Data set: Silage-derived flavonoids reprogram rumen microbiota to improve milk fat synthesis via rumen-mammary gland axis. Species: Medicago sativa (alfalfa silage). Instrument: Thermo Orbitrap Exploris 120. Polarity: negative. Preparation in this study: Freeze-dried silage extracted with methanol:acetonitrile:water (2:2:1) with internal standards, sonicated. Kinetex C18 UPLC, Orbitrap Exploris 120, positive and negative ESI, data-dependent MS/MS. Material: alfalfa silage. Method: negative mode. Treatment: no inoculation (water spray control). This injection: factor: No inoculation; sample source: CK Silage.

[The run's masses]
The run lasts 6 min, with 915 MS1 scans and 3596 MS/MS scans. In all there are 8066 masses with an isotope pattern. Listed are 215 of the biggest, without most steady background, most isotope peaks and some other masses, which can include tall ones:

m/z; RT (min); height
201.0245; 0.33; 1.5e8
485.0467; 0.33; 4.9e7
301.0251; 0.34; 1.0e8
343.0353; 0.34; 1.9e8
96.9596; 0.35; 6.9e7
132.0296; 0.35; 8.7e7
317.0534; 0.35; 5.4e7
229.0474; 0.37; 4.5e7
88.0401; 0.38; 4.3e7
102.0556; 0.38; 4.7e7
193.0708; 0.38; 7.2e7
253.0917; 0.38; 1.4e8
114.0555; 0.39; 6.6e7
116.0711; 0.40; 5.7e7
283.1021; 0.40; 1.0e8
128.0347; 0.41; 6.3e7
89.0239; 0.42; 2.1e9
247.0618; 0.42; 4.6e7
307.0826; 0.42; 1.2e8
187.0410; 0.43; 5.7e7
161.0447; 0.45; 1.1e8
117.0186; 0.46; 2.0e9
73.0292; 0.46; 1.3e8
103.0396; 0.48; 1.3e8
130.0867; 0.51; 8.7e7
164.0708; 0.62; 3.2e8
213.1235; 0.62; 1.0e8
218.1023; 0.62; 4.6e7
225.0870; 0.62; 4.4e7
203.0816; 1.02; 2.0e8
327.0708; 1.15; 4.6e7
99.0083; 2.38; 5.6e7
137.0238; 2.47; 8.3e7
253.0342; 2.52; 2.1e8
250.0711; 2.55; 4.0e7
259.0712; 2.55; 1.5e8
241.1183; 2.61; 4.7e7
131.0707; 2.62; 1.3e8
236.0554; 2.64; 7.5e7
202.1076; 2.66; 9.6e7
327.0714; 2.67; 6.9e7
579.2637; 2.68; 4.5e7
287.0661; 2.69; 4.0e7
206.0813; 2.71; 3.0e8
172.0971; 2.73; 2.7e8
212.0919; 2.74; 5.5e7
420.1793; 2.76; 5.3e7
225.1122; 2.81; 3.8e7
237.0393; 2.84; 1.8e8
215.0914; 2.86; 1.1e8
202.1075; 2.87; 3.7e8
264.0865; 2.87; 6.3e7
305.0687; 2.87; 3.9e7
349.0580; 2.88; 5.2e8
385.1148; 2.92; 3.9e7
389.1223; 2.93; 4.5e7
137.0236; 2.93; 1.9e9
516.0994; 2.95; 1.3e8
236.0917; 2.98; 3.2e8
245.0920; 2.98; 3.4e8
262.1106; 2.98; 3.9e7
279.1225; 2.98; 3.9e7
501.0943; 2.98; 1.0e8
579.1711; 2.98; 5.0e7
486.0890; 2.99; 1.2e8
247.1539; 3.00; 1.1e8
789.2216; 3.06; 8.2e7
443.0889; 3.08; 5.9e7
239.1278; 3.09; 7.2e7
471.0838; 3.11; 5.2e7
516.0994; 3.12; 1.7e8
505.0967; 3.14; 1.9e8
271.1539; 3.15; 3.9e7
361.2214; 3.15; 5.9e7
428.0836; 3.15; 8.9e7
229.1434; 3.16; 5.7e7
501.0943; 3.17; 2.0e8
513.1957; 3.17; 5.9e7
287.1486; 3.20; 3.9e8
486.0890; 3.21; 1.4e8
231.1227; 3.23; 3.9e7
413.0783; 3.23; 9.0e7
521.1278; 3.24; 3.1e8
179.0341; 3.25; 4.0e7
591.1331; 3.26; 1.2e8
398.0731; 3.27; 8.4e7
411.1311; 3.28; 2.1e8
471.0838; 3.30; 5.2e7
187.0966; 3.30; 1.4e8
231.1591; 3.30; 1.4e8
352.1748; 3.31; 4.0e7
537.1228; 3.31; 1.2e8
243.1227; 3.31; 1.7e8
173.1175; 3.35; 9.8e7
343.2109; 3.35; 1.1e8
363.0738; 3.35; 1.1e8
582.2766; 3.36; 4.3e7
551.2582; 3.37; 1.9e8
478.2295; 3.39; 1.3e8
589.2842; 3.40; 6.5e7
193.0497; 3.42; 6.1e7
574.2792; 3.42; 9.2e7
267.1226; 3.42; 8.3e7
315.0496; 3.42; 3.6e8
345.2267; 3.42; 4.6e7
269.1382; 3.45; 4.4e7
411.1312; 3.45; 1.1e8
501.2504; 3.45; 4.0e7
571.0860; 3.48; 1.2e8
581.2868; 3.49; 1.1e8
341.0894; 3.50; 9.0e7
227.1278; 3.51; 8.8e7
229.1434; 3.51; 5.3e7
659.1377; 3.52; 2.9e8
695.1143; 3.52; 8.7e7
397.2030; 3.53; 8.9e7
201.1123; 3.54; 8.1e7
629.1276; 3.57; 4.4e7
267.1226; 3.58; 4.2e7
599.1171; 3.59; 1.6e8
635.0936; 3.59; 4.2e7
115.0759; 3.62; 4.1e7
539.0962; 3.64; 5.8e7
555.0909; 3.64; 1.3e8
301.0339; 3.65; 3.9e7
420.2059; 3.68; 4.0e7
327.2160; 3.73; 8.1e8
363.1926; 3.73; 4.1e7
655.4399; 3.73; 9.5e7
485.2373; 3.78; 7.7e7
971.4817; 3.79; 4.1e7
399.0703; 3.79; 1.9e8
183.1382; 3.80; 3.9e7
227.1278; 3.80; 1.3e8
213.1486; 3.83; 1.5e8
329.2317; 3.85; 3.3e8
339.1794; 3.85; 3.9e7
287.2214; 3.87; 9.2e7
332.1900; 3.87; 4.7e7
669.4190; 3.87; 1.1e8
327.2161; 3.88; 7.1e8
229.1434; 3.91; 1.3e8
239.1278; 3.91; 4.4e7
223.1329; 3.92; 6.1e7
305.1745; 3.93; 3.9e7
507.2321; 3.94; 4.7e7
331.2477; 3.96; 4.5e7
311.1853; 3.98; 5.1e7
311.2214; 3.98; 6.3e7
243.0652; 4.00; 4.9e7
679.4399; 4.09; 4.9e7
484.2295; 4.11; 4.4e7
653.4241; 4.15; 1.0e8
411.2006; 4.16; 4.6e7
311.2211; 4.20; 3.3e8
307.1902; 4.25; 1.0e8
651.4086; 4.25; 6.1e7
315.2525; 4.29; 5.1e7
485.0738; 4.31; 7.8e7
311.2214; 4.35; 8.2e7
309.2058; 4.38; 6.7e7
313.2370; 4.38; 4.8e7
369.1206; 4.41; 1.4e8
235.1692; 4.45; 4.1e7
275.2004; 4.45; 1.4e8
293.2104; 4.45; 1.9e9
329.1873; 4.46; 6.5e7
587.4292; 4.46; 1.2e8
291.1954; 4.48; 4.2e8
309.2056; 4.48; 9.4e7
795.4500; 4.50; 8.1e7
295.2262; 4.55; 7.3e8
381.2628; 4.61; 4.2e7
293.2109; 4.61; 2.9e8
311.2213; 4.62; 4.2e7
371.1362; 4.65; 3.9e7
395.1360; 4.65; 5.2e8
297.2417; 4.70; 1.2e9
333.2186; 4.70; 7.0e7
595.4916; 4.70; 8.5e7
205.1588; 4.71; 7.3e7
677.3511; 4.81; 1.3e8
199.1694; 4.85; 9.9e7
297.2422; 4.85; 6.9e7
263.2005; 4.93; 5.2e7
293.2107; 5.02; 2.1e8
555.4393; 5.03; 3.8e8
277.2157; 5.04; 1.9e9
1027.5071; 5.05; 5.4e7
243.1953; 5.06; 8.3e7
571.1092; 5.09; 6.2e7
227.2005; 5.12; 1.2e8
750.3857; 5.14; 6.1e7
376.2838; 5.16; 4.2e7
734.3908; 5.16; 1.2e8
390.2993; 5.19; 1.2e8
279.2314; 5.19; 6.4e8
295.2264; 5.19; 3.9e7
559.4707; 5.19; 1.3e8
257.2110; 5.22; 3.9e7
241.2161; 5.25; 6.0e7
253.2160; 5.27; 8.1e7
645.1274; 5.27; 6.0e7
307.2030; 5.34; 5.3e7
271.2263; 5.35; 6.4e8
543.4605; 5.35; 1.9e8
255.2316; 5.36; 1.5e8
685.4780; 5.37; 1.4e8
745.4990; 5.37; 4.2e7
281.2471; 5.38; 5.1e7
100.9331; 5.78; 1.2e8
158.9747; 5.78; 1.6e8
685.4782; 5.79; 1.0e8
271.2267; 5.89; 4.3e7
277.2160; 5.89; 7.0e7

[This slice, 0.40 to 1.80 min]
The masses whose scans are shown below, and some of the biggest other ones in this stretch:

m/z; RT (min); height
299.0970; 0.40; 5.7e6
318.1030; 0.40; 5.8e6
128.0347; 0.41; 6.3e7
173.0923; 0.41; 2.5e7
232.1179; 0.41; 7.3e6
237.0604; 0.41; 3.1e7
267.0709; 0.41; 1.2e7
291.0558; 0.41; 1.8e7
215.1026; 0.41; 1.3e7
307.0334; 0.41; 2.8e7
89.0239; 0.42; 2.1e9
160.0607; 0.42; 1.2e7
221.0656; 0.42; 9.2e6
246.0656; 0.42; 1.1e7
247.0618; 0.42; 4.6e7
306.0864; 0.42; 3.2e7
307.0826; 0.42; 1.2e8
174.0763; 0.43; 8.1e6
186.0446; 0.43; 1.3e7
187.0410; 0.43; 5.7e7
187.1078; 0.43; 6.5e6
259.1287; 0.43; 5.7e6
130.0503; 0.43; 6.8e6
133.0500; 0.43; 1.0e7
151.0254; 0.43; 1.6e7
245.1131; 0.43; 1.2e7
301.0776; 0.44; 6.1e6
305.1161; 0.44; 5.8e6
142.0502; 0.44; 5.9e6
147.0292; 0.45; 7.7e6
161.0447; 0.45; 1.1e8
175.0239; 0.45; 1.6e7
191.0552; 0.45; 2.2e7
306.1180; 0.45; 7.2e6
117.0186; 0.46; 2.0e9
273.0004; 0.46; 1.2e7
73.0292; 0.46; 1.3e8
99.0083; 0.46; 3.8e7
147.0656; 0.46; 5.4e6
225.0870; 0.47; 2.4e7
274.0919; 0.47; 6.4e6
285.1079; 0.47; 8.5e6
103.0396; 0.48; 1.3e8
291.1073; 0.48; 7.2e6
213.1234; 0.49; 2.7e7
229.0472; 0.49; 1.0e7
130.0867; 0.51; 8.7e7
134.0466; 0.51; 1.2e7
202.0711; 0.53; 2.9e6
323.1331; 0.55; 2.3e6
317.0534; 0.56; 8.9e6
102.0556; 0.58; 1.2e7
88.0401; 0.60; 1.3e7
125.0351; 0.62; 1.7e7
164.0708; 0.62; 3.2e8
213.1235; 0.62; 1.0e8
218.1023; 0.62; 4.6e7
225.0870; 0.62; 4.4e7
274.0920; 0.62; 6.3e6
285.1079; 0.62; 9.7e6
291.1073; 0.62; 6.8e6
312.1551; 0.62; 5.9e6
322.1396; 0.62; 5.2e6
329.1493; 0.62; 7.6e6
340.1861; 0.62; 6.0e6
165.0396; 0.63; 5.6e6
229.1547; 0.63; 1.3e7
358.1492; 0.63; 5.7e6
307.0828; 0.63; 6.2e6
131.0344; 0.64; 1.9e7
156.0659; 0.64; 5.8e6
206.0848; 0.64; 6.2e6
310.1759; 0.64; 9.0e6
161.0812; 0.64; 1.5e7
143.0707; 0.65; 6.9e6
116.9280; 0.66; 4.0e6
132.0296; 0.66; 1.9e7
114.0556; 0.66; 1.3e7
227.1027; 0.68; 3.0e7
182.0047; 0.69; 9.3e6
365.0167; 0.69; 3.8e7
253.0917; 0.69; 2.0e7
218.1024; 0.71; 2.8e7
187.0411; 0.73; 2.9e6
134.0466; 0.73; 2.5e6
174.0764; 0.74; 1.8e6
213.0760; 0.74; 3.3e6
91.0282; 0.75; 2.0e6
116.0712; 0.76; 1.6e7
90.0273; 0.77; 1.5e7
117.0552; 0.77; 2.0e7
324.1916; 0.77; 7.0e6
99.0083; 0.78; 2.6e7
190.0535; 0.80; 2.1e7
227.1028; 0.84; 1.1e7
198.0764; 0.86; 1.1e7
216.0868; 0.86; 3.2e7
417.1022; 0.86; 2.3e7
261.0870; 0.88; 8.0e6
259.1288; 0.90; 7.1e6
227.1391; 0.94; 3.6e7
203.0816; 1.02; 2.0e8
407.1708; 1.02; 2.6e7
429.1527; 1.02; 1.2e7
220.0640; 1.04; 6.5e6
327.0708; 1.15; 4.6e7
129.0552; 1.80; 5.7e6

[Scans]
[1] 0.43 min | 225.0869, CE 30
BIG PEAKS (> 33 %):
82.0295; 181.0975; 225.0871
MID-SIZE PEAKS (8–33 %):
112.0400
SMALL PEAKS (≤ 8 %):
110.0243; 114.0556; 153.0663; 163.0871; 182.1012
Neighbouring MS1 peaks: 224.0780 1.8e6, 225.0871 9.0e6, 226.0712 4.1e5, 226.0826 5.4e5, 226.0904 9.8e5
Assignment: Composition C10H13N2O4-; not identified further. Estimated probability 1.00.
Peak formulas, by exact mass: 225.0871 C10H13N2O4- (precursor); 181.0975 C9H13N2O2-; 153.0663 C7H9N2O2-; 112.0400 C5H6NO2-; 82.0295 C4H4NO-

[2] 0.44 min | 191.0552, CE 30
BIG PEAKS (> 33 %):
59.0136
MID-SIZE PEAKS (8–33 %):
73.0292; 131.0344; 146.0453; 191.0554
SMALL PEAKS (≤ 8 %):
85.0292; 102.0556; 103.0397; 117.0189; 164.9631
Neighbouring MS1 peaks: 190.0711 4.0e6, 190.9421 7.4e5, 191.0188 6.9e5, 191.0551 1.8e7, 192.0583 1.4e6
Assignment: Level 3: related to the [M-H]- ion of Rhamnose, CC1OC(O)C(O)C(O)C1O, with +CO (+27.9949 Da). Formula C7H12O6, [M-H]-. The link is tentative.
Peak formulas, by exact mass: 191.0554 C7H11O6- (precursor); 131.0344 C5H7O4-; 117.0189 C4H5O4-; 103.0397 C4H7O3-; 85.0292 C4H5O2-; 73.0292 C3H5O2-; 59.0136 C2H3O2-

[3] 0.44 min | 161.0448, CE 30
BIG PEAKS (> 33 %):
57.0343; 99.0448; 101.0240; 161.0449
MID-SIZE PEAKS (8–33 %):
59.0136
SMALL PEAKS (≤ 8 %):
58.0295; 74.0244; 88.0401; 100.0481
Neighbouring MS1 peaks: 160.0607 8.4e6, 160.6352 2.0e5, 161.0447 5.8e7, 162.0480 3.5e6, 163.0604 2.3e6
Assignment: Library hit: Meglutol; C6H10O5; [M-H]-; CC(O)(CC(=O)O)CC(=O)O.
Peak formulas, by exact mass: 161.0449 C6H9O5- (precursor); 101.0240 C4H5O3- (*C(C)(O)CC(=O)O); 99.0448 C5H7O2-; 59.0136 C2H3O2- acetate or sugar cross-ring ion; 57.0343 C3H5O-

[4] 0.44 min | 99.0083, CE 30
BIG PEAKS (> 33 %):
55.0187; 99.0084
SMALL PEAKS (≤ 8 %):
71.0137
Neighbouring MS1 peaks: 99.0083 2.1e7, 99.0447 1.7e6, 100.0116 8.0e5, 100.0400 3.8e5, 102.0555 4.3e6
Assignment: C4H3O3-; most likely C4H4O3 as [M-H]-. No structure assigned. Estimated probability 0.96.
Peak formulas, by exact mass: 99.0084 C4H3O3- (precursor); 55.0187 C3H3O-
Candidates for C4H4O3 [M-H]-, with the chance of each: Succinic anhydride, O=C1CCC(=O)O1, p=23%; 2-hydroxybuta-2,3-dienoic acid, C=C=C(O)C(=O)O, p=5%; not listed, p=72%

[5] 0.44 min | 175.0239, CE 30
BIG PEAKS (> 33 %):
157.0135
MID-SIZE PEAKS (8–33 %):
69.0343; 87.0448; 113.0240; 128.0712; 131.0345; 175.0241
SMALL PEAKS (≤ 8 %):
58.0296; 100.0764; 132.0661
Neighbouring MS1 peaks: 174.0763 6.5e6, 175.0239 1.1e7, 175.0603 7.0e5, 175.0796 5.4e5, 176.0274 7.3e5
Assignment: Putatively Tricarballylic acid (C6H8O6, [M-H]-): OC(=O)C(CC(=O)O)CC(=O)O.
Peak formulas, by exact mass: 175.0241 C6H7O6- (precursor); 157.0135 C6H5O5-; 131.0345 C5H7O4-; 113.0240 C5H5O3-; 87.0448 C4H7O2-; 69.0343 C4H5O-

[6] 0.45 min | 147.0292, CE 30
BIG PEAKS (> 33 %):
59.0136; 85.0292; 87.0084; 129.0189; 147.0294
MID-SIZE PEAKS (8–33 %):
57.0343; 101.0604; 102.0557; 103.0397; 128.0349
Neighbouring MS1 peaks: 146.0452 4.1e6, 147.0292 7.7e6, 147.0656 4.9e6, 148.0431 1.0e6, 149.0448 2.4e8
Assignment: Composition C5H7O5-; not identified further. Estimated probability 1.00.
Peak formulas, by exact mass: 147.0294 C5H7O5- (precursor); 129.0189 C5H5O4-; 103.0397 C4H7O3-; 87.0084 C3H3O3-; 85.0292 C4H5O2-; 59.0136 C2H3O2-; 57.0343 C3H5O-

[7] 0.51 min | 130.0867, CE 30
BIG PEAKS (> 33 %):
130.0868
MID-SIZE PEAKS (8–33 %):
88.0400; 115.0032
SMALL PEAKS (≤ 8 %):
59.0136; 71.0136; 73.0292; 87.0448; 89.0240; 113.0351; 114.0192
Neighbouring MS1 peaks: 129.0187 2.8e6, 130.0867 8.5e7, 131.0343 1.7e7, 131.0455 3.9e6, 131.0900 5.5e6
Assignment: Composition C6H12NO2-; not identified further. This scan alone may not settle the call. Estimated probability 0.97.
Peak formulas, by exact mass: 130.0868 C6H12NO2- (precursor); 88.0400 C3H6NO2-; 87.0448 C4H7O2-; 73.0292 C3H5O2-; 71.0136 C3H3O2-; 59.0136 C2H3O2-

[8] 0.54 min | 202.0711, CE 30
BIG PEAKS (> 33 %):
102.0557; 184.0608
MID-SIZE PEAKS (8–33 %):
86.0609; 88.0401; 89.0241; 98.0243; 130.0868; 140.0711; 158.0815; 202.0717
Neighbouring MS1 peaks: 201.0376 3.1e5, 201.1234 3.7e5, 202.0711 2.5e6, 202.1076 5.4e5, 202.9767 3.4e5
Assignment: Composition C8H12NO5-; not identified further. Estimated probability 1.00.
Peak formulas, by exact mass: 202.0717 C8H12NO5- (precursor); 184.0608 C8H10NO4-; 158.0815 C7H12NO3-; 140.0711 C7H10NO2-; 130.0868 C6H12NO2-; 102.0557 C4H8NO2-; 98.0243 C4H4NO2-; 89.0241 C3H5O3-; 88.0401 C3H6NO2-; 86.0609 C4H8NO-

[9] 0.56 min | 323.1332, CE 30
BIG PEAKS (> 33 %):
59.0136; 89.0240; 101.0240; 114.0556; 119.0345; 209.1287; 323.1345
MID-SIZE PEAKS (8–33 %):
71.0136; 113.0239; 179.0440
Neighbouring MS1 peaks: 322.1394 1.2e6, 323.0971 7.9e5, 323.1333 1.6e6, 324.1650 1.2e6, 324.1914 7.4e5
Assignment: C13H23O9-; most likely C13H24O9 as [M-H]-. No structure assigned. Estimated probability 0.88.
Peak formulas, by exact mass: 323.1345 C13H23O9- (precursor); 119.0345 C4H7O4-; 113.0239 C5H5O3-; 101.0240 C4H5O3-; 89.0240 C3H5O3-; 71.0136 C3H3O2-; 59.0136 C2H3O2-

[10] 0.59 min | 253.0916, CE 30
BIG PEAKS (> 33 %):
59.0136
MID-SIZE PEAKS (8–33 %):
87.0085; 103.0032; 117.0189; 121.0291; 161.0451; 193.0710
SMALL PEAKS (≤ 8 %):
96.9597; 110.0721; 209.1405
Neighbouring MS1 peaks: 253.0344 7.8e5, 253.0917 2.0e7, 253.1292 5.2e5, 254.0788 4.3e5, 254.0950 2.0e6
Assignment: Ion formula probably C9H17O8-. Estimated probability 0.88.
Peak formulas, by exact mass: 193.0710 C7H13O6-; 161.0451 C6H9O5-; 121.0291 C7H5O2-; 117.0189 C4H5O4-; 103.0032 C3H3O4-; 87.0085 C3H3O3-; 59.0136 C2H3O2-

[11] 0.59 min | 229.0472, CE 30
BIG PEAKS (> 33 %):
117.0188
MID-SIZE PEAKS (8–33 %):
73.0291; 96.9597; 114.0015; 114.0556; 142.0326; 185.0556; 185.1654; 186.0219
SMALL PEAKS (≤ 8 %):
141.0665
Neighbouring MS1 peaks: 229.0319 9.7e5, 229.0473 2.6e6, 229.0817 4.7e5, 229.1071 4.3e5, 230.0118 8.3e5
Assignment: Tentatively Quebrachitol, COC1C(O)C(O)C(O)C(O)C1O or a related isomer (C7H14O6, [M+Cl]-). Another ion of the same compound would help confirm this. Estimated probability 0.70. The spectrum may be mixed.
Peak formulas, by exact mass: 117.0188 C4H5O4-; 73.0291 C3H5O2-

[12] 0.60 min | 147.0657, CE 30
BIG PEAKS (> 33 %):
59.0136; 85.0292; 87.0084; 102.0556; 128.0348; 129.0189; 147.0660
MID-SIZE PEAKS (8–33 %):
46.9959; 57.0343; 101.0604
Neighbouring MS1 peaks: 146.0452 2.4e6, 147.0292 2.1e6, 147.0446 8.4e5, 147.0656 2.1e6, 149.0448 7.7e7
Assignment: Composition C6H11O4-; not identified further. Estimated probability 1.00. The spectrum may be mixed.
Peak formulas, by exact mass: 147.0660 C6H11O4- (precursor); 101.0604 C5H9O2-; 87.0084 C3H3O3-; 85.0292 C4H5O2-; 59.0136 C2H3O2-; 57.0343 C3H5O-

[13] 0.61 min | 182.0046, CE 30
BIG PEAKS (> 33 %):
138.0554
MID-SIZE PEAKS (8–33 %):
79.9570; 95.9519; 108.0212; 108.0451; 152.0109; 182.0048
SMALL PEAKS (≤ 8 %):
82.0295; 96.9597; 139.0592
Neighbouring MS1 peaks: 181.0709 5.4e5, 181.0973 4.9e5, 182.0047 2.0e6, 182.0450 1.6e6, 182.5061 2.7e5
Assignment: Likely multiply charged ion. Another ion of the same compound would help confirm this. Estimated probability 0.90.

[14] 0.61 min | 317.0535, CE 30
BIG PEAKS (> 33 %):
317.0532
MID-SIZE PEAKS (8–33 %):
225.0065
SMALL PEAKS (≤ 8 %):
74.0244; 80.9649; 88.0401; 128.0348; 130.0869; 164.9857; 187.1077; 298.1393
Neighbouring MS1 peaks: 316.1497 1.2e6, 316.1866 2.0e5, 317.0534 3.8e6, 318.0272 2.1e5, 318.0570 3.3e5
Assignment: C9H17O10S-; most likely C9H18O10S as [M-H]-. No structure assigned.

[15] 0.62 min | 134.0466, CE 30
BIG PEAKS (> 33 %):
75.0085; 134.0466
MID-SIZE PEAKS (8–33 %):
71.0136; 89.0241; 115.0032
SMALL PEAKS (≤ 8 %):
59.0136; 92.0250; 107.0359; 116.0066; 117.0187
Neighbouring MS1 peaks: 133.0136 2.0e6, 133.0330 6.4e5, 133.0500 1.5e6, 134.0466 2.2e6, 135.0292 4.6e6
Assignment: Composition C5H4N5-; not identified further.

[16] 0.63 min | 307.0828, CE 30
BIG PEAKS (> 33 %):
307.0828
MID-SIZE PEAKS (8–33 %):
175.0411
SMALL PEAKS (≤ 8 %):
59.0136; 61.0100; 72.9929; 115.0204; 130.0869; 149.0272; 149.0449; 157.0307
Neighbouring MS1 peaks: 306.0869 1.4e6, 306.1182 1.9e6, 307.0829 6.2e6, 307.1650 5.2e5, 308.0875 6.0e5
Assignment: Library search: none. Formula: undetermined. Losses from the precursor: C5H8O4 to 175.0411. By mass alone: 149.0449 C5H9O5-, 130.0869 C6H12NO2-, 72.9929 C2HO3-, 59.0136 C2H3O2-.

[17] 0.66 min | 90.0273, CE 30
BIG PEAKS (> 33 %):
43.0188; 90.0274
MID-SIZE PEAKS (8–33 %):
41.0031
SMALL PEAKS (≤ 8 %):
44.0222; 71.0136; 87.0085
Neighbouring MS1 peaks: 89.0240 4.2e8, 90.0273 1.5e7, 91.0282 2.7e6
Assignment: Composition C3H5O3-; not identified further. The selected precursor is its M+1 isotope peak. Estimated probability 0.98.

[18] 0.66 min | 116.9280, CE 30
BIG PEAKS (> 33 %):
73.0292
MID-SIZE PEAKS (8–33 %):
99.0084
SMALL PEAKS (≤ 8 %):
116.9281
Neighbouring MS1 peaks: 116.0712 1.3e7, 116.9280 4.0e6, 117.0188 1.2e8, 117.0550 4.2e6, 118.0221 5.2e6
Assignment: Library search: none. Formula: undetermined. The spectrum may be mixed.

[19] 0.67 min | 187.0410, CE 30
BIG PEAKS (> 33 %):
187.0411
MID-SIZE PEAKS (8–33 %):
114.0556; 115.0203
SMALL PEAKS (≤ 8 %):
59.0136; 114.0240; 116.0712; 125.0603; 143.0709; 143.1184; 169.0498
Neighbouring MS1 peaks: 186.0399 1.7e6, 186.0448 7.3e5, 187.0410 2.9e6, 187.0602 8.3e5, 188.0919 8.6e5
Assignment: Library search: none. Formula: undetermined. By mass alone: 125.0603 C7H9O2-, 114.0556 C5H8NO2-.

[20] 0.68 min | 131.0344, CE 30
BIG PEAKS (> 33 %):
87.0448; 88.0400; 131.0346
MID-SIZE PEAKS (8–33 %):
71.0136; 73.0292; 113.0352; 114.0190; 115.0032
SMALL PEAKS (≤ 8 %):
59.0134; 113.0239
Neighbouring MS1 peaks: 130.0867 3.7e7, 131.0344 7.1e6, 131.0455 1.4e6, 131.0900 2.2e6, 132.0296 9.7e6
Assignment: Composition C5H7O4-; not identified further. Estimated probability 1.00.
Peak formulas, by exact mass: 131.0346 C5H7O4- (precursor); 115.0032 C4H3O4-; 113.0239 C5H5O3-; 87.0448 C4H7O2-; 73.0292 C3H5O2-; 71.0136 C3H3O2-; 59.0134 C2H3O2-

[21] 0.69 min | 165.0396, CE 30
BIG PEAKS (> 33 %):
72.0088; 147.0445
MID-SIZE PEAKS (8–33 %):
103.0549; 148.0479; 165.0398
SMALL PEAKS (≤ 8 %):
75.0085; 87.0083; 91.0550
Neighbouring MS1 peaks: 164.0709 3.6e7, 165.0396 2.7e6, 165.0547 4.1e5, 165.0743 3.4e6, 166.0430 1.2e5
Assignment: Composition C5H9O6-; not identified further. Much of the strong signal is not assigned to this ion. The spectrum may be mixed.

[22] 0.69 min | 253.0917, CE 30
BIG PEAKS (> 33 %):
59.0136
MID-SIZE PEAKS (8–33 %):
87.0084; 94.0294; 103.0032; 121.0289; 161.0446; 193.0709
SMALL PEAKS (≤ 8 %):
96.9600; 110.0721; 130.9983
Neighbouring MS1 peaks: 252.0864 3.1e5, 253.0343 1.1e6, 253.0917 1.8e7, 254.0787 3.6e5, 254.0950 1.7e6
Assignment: Composition C9H17O8-; not identified further. Estimated probability 1.00.
Peak formulas, by exact mass: 193.0709 C7H13O6-; 161.0446 C6H9O5-; 130.9983 C4H3O5-; 121.0289 C7H5O2-; 103.0032 C3H3O4-; 87.0084 C3H3O3-; 59.0136 C2H3O2-
Candidates for C7H14O6 [M+CH3COO]-, with the chance of each: Methyl beta-galactoside, COC1OC(CO)C(O)C(O)C1O, p=6%; Quebrachitol, COC1C(O)C(O)C(O)C(O)C1O, p=5%; not listed, p=89%

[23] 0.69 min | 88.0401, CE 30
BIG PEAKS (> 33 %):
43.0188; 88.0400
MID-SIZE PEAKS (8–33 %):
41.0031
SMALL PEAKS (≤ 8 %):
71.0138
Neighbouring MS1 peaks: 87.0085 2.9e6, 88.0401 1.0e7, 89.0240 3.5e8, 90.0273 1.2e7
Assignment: Composition C3H6NO2-; not identified further. Estimated probability 1.00.
Peak formulas, by exact mass: 88.0400 C3H6NO2- (precursor); 71.0138 C3H3O2-; 43.0188 C2H3O-; 41.0031 C2HO-

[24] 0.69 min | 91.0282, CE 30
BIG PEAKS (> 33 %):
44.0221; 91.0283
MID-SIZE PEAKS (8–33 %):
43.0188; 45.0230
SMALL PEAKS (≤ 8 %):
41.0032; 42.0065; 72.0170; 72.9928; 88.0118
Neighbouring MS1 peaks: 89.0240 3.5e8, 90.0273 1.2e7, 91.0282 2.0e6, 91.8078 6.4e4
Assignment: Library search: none. Formula: undetermined. By mass alone: 43.0188 C2H3O-.

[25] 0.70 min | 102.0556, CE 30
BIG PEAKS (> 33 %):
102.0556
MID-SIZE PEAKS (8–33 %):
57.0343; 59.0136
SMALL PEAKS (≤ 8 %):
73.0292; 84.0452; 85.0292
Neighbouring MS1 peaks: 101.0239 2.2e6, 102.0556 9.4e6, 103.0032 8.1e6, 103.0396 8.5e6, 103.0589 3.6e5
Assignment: Composition C4H8NO2-; not identified further. Estimated probability 1.00.
Peak formulas, by exact mass: 102.0556 C4H8NO2- (precursor); 84.0452 C4H6NO-; 73.0292 C3H5O2-; 59.0136 C2H3O2-; 57.0343 C3H5O-

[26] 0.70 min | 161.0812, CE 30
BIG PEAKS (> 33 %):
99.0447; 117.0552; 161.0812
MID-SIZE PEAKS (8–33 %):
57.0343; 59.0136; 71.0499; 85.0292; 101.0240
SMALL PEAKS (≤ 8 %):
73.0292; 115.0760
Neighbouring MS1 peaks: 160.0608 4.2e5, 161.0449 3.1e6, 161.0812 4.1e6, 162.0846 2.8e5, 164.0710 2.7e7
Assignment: Composition C7H13O4-; not identified further. Estimated probability 0.98.
Peak formulas, by exact mass: 161.0812 C7H13O4- (precursor); 117.0552 C5H9O3-; 115.0760 C6H11O2-; 101.0240 C4H5O3-; 99.0447 C5H7O2-; 85.0292 C4H5O2-; 73.0292 C3H5O2-; 71.0499 C4H7O-; 59.0136 C2H3O2-; 57.0343 C3H5O-

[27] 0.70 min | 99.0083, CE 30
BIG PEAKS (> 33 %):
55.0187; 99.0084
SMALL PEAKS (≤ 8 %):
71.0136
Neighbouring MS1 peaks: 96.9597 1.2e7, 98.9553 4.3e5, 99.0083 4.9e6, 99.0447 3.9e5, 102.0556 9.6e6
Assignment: Composition C4H3O3-; not identified further. Estimated probability 1.00.
Peak formulas, by exact mass: 99.0084 C4H3O3- (precursor); 71.0136 C3H3O2-; 55.0187 C3H3O-

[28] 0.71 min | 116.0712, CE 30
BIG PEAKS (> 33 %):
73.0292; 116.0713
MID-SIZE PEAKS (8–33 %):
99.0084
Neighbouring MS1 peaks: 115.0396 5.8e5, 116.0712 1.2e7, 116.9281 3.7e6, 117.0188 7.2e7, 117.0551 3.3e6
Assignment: Composition C5H10NO2-; not identified further. May be an in-source fragment. Estimated probability 1.00.
Peak formulas, by exact mass: 116.0713 C5H10NO2- (precursor); 73.0292 C3H5O2-

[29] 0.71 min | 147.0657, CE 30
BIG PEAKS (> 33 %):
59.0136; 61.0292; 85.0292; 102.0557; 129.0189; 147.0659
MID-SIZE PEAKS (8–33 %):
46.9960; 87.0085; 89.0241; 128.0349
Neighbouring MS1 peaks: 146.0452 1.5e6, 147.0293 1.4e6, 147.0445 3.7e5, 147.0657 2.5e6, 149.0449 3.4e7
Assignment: Composition C6H11O4-; not identified further. Estimated probability 1.00.
Peak formulas, by exact mass: 147.0659 C6H11O4- (precursor); 89.0241 C3H5O3-; 87.0085 C3H3O3-; 85.0292 C4H5O2-; 61.0292 C2H5O2-; 59.0136 C2H3O2-

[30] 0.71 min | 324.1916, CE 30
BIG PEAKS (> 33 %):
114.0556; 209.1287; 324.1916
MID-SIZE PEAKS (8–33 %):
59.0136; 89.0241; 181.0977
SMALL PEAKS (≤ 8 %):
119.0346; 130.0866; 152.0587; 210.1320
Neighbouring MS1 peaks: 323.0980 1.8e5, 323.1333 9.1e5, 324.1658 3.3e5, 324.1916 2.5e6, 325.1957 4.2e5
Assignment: Level 3: related to the [M-H]- ion of Val-pro-pro, CC(C)C(N)C(=O)N1CCCC1C(=O)N1CCCC1C(=O)O, with +CH2 (+14.0157 Da). Ion C16H26N3O4-, neutral C16H27N3O4. The scaffold is a hypothesis.
Peak formulas, by exact mass: 324.1916 C16H26N3O4- (precursor); 209.1287 C11H17N2O2-; 181.0977 C9H13N2O2-; 114.0556 C5H8NO2-

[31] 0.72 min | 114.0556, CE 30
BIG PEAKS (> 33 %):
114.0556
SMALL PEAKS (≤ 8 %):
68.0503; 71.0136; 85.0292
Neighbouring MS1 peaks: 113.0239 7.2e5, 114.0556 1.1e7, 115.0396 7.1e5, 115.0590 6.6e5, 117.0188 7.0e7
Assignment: Composition C5H8NO2-; not identified further. Estimated probability 1.00.
Peak formulas, by exact mass: 114.0556 C5H8NO2- (precursor); 85.0292 C4H5O2-; 71.0136 C3H3O2-; 68.0503 C4H6N-

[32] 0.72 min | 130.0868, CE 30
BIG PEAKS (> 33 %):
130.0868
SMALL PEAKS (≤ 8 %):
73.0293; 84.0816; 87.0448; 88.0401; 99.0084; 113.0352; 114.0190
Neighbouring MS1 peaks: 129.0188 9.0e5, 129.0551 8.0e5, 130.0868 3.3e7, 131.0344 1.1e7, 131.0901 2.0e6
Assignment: Composition C6H12NO2-; not identified further. Estimated probability 0.99. Likely class: Carboxylic acids and derivatives.
Peak formulas, by exact mass: 130.0868 C6H12NO2- (precursor); 88.0401 C3H6NO2-; 87.0448 C4H7O2-; 84.0816 C5H10N-; 73.0293 C3H5O2-

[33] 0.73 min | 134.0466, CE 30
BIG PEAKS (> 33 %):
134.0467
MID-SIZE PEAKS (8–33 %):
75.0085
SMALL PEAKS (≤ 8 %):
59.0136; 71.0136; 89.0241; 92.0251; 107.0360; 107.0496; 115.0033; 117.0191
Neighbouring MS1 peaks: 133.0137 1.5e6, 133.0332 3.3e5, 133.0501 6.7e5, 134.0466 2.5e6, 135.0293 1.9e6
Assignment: Composition C5H4N5-; not identified further.

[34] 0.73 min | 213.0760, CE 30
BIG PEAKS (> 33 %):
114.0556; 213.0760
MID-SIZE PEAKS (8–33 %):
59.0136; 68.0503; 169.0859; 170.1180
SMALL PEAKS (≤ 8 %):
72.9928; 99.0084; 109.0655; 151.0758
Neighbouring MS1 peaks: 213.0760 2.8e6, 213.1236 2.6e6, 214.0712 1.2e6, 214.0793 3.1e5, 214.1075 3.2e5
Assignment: C10H13O5-; most likely C10H14O5 as [M-H]-. No structure assigned. The spectrum may be mixed.

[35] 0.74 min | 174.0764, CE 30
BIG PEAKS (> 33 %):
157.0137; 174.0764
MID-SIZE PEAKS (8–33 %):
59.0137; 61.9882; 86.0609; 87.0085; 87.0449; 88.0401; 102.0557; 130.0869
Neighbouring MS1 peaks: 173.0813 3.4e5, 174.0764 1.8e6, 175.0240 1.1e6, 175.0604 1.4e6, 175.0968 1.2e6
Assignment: Composition C7H12NO4-; not identified further. Estimated probability 0.98.
Peak formulas, by exact mass: 174.0764 C7H12NO4- (precursor); 130.0869 C6H12NO2-; 102.0557 C4H8NO2-; 88.0401 C3H6NO2-; 87.0449 C4H7O2-; 87.0085 C3H3O3-; 86.0609 C4H8NO-; 59.0137 C2H3O2-

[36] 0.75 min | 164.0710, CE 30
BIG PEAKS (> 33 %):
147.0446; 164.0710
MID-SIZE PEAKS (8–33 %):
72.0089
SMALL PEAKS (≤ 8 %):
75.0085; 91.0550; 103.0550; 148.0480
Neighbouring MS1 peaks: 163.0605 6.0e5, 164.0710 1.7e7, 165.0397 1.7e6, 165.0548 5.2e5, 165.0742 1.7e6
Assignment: Putatively Phenylalanine (C9H11NO2, [M-H]-): NC(Cc1ccccc1)C(=O)O.
Peak formulas, by exact mass: 164.0710 C9H10NO2- (precursor); 147.0446 C9H7O2-; 91.0550 C7H7- (*Cc1ccccc1); 72.0089 C2H2NO2-

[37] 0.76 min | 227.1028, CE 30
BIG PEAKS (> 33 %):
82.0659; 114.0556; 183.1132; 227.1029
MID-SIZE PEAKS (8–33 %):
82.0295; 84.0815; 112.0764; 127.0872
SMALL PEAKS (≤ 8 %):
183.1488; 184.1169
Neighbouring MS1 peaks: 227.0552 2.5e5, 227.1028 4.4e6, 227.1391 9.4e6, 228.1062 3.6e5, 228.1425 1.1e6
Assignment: C10H15N2O4-; most likely C10H16N2O4 as [M-H]-. No structure assigned. Estimated probability 0.98.
Peak formulas, by exact mass: 227.1029 C10H15N2O4- (precursor); 183.1132 C9H15N2O2-; 127.0872 C6H11N2O-; 114.0556 C5H8NO2-; 112.0764 C6H10NO-; 84.0815 C5H10N-; 82.0659 C5H8N-; 82.0295 C4H4NO-

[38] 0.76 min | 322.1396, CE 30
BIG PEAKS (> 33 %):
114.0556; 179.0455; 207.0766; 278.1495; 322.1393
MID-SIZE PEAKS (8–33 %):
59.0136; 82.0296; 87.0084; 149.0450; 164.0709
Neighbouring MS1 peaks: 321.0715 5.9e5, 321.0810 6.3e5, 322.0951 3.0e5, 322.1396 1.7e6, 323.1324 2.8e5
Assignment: C15H20N3O5-; most likely C15H21N3O5 as [M-H]-. No structure assigned. Estimated probability 0.98.
Peak formulas, by exact mass: 322.1393 C15H20N3O5- (precursor); 278.1495 C14H20N3O3-; 207.0766 C10H11N2O3-; 179.0455 C8H7N2O3-; 164.0709 C9H10NO2-; 149.0450 C5H9O5-; 114.0556 C5H8NO2-; 87.0084 C3H3O3-; 82.0296 C4H4NO-; 59.0136 C2H3O2-
Candidates for C15H21N3O5 [M-H]-, with the chance of each: O=C1CCC(C(=O)N2CCCC2C(=O)N2CCCC2C(=O)O)N1 (in silico), p=22%; not listed, p=78%

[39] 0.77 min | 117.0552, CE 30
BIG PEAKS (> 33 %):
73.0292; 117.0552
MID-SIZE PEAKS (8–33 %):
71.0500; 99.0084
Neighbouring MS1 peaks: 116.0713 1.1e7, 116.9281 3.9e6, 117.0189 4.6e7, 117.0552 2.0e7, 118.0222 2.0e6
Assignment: Composition C5H9O3-; not identified further. Estimated probability 1.00.
Peak formulas, by exact mass: 117.0552 C5H9O3- (precursor); 73.0292 C3H5O2-; 71.0500 C4H7O-

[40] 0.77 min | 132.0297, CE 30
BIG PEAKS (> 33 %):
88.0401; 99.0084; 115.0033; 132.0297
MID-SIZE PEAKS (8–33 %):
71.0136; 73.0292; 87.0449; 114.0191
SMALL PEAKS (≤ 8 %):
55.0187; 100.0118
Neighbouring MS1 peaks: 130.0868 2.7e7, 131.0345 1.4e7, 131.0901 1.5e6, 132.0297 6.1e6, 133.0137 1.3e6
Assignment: Composition C4H6NO4-; not identified further. Estimated probability 1.00.
Peak formulas, by exact mass: 132.0297 C4H6NO4- (precursor); 115.0033 C4H3O4-; 114.0191 C4H4NO3-; 88.0401 C3H6NO2-; 73.0292 C3H5O2-; 71.0136 C3H3O2-; 55.0187 C3H3O-

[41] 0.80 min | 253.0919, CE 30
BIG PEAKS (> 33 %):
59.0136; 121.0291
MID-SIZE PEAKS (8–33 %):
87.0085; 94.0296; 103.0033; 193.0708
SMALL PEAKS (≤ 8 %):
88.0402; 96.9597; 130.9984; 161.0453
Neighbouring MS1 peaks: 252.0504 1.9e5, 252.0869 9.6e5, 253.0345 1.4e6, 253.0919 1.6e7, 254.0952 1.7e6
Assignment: Composition C9H17O8-; not identified further. Estimated probability 1.00.
Peak formulas, by exact mass: 193.0708 C7H13O6-; 161.0453 C6H9O5-; 130.9984 C4H3O5-; 121.0291 C7H5O2-; 103.0033 C3H3O4-; 87.0085 C3H3O3-; 59.0136 C2H3O2-
Candidates for C7H14O6 [M+CH3COO]-, with the chance of each: Methyl beta-galactoside, COC1OC(CO)C(O)C(O)C1O, p=6%; Quebrachitol, COC1C(O)C(O)C(O)C(O)C1O, p=5%; not listed, p=89%

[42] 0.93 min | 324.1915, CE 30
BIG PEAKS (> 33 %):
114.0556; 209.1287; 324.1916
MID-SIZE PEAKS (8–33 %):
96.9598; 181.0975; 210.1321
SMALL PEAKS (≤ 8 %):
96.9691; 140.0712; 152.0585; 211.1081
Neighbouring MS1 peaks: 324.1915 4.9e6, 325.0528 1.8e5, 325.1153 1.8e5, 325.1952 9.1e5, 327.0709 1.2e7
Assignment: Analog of Val-pro-pro (CC(C)C(N)C(=O)N1CCCC1C(=O)N1CCCC1C(=O)O); mass difference +14.0157, +CH2. Ion C16H26N3O4-, neutral C16H27N3O4. Likely change: one more CH2 (methylated form or homolog). The link is tentative.
Peak formulas, by exact mass: 324.1916 C16H26N3O4- (precursor); 209.1287 C11H17N2O2-; 181.0975 C9H13N2O2-; 140.0712 C7H10NO2-; 114.0556 C5H8NO2-

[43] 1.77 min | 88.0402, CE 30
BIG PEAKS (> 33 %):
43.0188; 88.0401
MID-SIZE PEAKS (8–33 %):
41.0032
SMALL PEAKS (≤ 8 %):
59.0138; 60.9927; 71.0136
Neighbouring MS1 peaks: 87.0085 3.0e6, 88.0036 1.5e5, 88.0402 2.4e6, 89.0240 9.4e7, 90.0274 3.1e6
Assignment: [M-H]- of C3H7NO2, probably Lactamide, CC(O)C(N)=O. Estimated probability 0.76.
Peak formulas, by exact mass: 88.0401 C3H6NO2- (precursor); 71.0136 C3H3O2-; 59.0138 C2H3O2-; 43.0188 C2H3O-; 41.0032 C2HO-
Candidates for C3H7NO2 [M-H]-, with the chance of each: Lactamide, CC(O)C(N)=O, p=76%; Alanine, CC(N)C(=O)O, p=4%; not listed, p=20%

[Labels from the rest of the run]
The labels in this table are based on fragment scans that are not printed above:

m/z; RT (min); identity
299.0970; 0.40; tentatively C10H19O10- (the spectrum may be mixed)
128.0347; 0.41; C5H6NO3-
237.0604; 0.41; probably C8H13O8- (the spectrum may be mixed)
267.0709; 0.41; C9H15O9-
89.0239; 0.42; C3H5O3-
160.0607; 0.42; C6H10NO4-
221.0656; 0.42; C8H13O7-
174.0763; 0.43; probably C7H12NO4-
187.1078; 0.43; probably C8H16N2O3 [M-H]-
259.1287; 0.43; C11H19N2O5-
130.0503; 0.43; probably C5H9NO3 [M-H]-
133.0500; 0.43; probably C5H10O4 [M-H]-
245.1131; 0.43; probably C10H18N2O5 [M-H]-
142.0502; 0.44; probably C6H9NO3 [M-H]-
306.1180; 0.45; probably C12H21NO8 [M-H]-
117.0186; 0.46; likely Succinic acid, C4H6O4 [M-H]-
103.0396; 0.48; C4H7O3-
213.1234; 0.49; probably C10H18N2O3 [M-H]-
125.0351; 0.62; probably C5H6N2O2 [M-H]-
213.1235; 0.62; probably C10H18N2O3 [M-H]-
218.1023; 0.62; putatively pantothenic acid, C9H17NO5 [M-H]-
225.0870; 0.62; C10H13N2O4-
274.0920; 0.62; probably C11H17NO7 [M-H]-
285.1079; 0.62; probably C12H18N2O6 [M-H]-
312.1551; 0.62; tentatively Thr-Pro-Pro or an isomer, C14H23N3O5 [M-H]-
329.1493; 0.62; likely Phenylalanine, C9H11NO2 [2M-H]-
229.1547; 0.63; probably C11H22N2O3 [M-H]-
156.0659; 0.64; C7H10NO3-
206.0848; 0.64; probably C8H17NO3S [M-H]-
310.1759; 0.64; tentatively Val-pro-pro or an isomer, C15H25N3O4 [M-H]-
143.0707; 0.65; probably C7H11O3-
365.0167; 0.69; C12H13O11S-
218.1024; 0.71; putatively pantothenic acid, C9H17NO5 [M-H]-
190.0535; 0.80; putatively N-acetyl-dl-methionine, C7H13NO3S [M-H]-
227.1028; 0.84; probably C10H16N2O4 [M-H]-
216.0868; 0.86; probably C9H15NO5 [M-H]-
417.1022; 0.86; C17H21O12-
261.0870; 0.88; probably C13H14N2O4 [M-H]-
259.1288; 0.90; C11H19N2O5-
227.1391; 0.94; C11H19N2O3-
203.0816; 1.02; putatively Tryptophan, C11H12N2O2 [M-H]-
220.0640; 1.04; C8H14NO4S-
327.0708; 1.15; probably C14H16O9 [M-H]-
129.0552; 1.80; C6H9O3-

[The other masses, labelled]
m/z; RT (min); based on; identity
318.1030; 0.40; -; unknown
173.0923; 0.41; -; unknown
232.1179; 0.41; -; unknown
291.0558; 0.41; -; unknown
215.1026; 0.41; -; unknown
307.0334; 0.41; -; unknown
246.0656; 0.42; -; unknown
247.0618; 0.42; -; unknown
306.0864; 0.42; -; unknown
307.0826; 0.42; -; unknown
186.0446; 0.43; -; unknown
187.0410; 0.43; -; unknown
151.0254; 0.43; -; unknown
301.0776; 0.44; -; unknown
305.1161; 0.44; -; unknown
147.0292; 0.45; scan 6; C5H7O5-
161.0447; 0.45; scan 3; putatively Meglutol, C6H10O5 [M-H]-
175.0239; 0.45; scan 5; putatively Tricarballylic acid, C6H8O6 [M-H]-
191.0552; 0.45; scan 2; probably C7H12O6 [M-H]-
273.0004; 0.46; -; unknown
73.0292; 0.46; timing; probably an in-source fragment of the molecule that gives 130.0867 (C6H12NO2-)
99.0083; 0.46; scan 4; probably C4H4O3 [M-H]-
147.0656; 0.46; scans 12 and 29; C6H11O4- (the spectrum may be mixed)
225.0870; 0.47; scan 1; C10H13N2O4-
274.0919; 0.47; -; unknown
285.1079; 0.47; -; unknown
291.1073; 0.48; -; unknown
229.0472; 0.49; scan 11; tentatively Quebrachitol or an isomer, C7H14O6 [M+Cl]- (the spectrum may be mixed)
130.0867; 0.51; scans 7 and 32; probably C6H12NO2-
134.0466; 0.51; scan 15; probably C5H4N5-
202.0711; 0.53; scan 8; C8H12NO5-
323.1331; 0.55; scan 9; probably C13H24O9 [M-H]-
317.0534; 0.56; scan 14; probably C9H18O10S [M-H]-
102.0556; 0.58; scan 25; C4H8NO2-
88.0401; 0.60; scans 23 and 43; likely Lactamide, C3H7NO2 [M-H]-
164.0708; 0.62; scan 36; putatively Phenylalanine, C9H11NO2 [M-H]-
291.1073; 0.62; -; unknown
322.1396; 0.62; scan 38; probably C15H21N3O5 [M-H]-
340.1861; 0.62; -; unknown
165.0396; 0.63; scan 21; probably C5H9O6- (the spectrum may be mixed)
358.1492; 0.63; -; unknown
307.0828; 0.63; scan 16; unknown
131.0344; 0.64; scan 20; C5H7O4-
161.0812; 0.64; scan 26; C7H13O4-
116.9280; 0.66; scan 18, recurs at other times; unknown (perhaps background, or a peak's tail)
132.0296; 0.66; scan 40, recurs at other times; C4H6NO4- (perhaps background, or a peak's tail)
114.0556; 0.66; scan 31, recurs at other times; C5H8NO2- (perhaps background, or a peak's tail)
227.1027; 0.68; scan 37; probably C10H16N2O4 [M-H]-
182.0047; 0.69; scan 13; probably a multiply charged ion
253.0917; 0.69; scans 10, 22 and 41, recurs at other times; tentatively C9H17O8- (perhaps background, or a peak's tail)
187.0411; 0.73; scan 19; unknown
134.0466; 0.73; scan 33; probably C5H4N5-
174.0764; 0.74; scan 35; C7H12NO4-
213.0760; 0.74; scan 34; probably C10H14O5 [M-H]- (the spectrum may be mixed)
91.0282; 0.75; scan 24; unknown
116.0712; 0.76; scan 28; C5H10NO2-
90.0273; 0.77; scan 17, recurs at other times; perhaps an isotope peak of C3H5O3- (perhaps background, or a peak's tail)
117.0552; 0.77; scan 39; C5H9O3-
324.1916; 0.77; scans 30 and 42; probably C16H27N3O4 [M-H]-
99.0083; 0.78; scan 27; C4H3O3-
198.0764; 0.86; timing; probably [M-H-H2O]- of the molecule that gives 216.0868 (C9H15NO5)
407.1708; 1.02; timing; probably [2M-H]- of the molecule that gives 203.0816 (putatively Tryptophan)
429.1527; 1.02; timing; probably [2M+Na-2H]- of the molecule that gives 203.0816 (putatively Tryptophan)

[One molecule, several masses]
- At 0.86 min, 2 masses probably come from one molecule, C9H15NO5: 216.0868 [M-H]- and 198.0764 [M-H-H2O]-.
- At 1.02 min, 3 masses probably come from one molecule, putatively Tryptophan (C11H12N2O2): 203.0816 [M-H]-, 407.1708 [2M-H]- and 429.1527 [2M+Na-2H]-.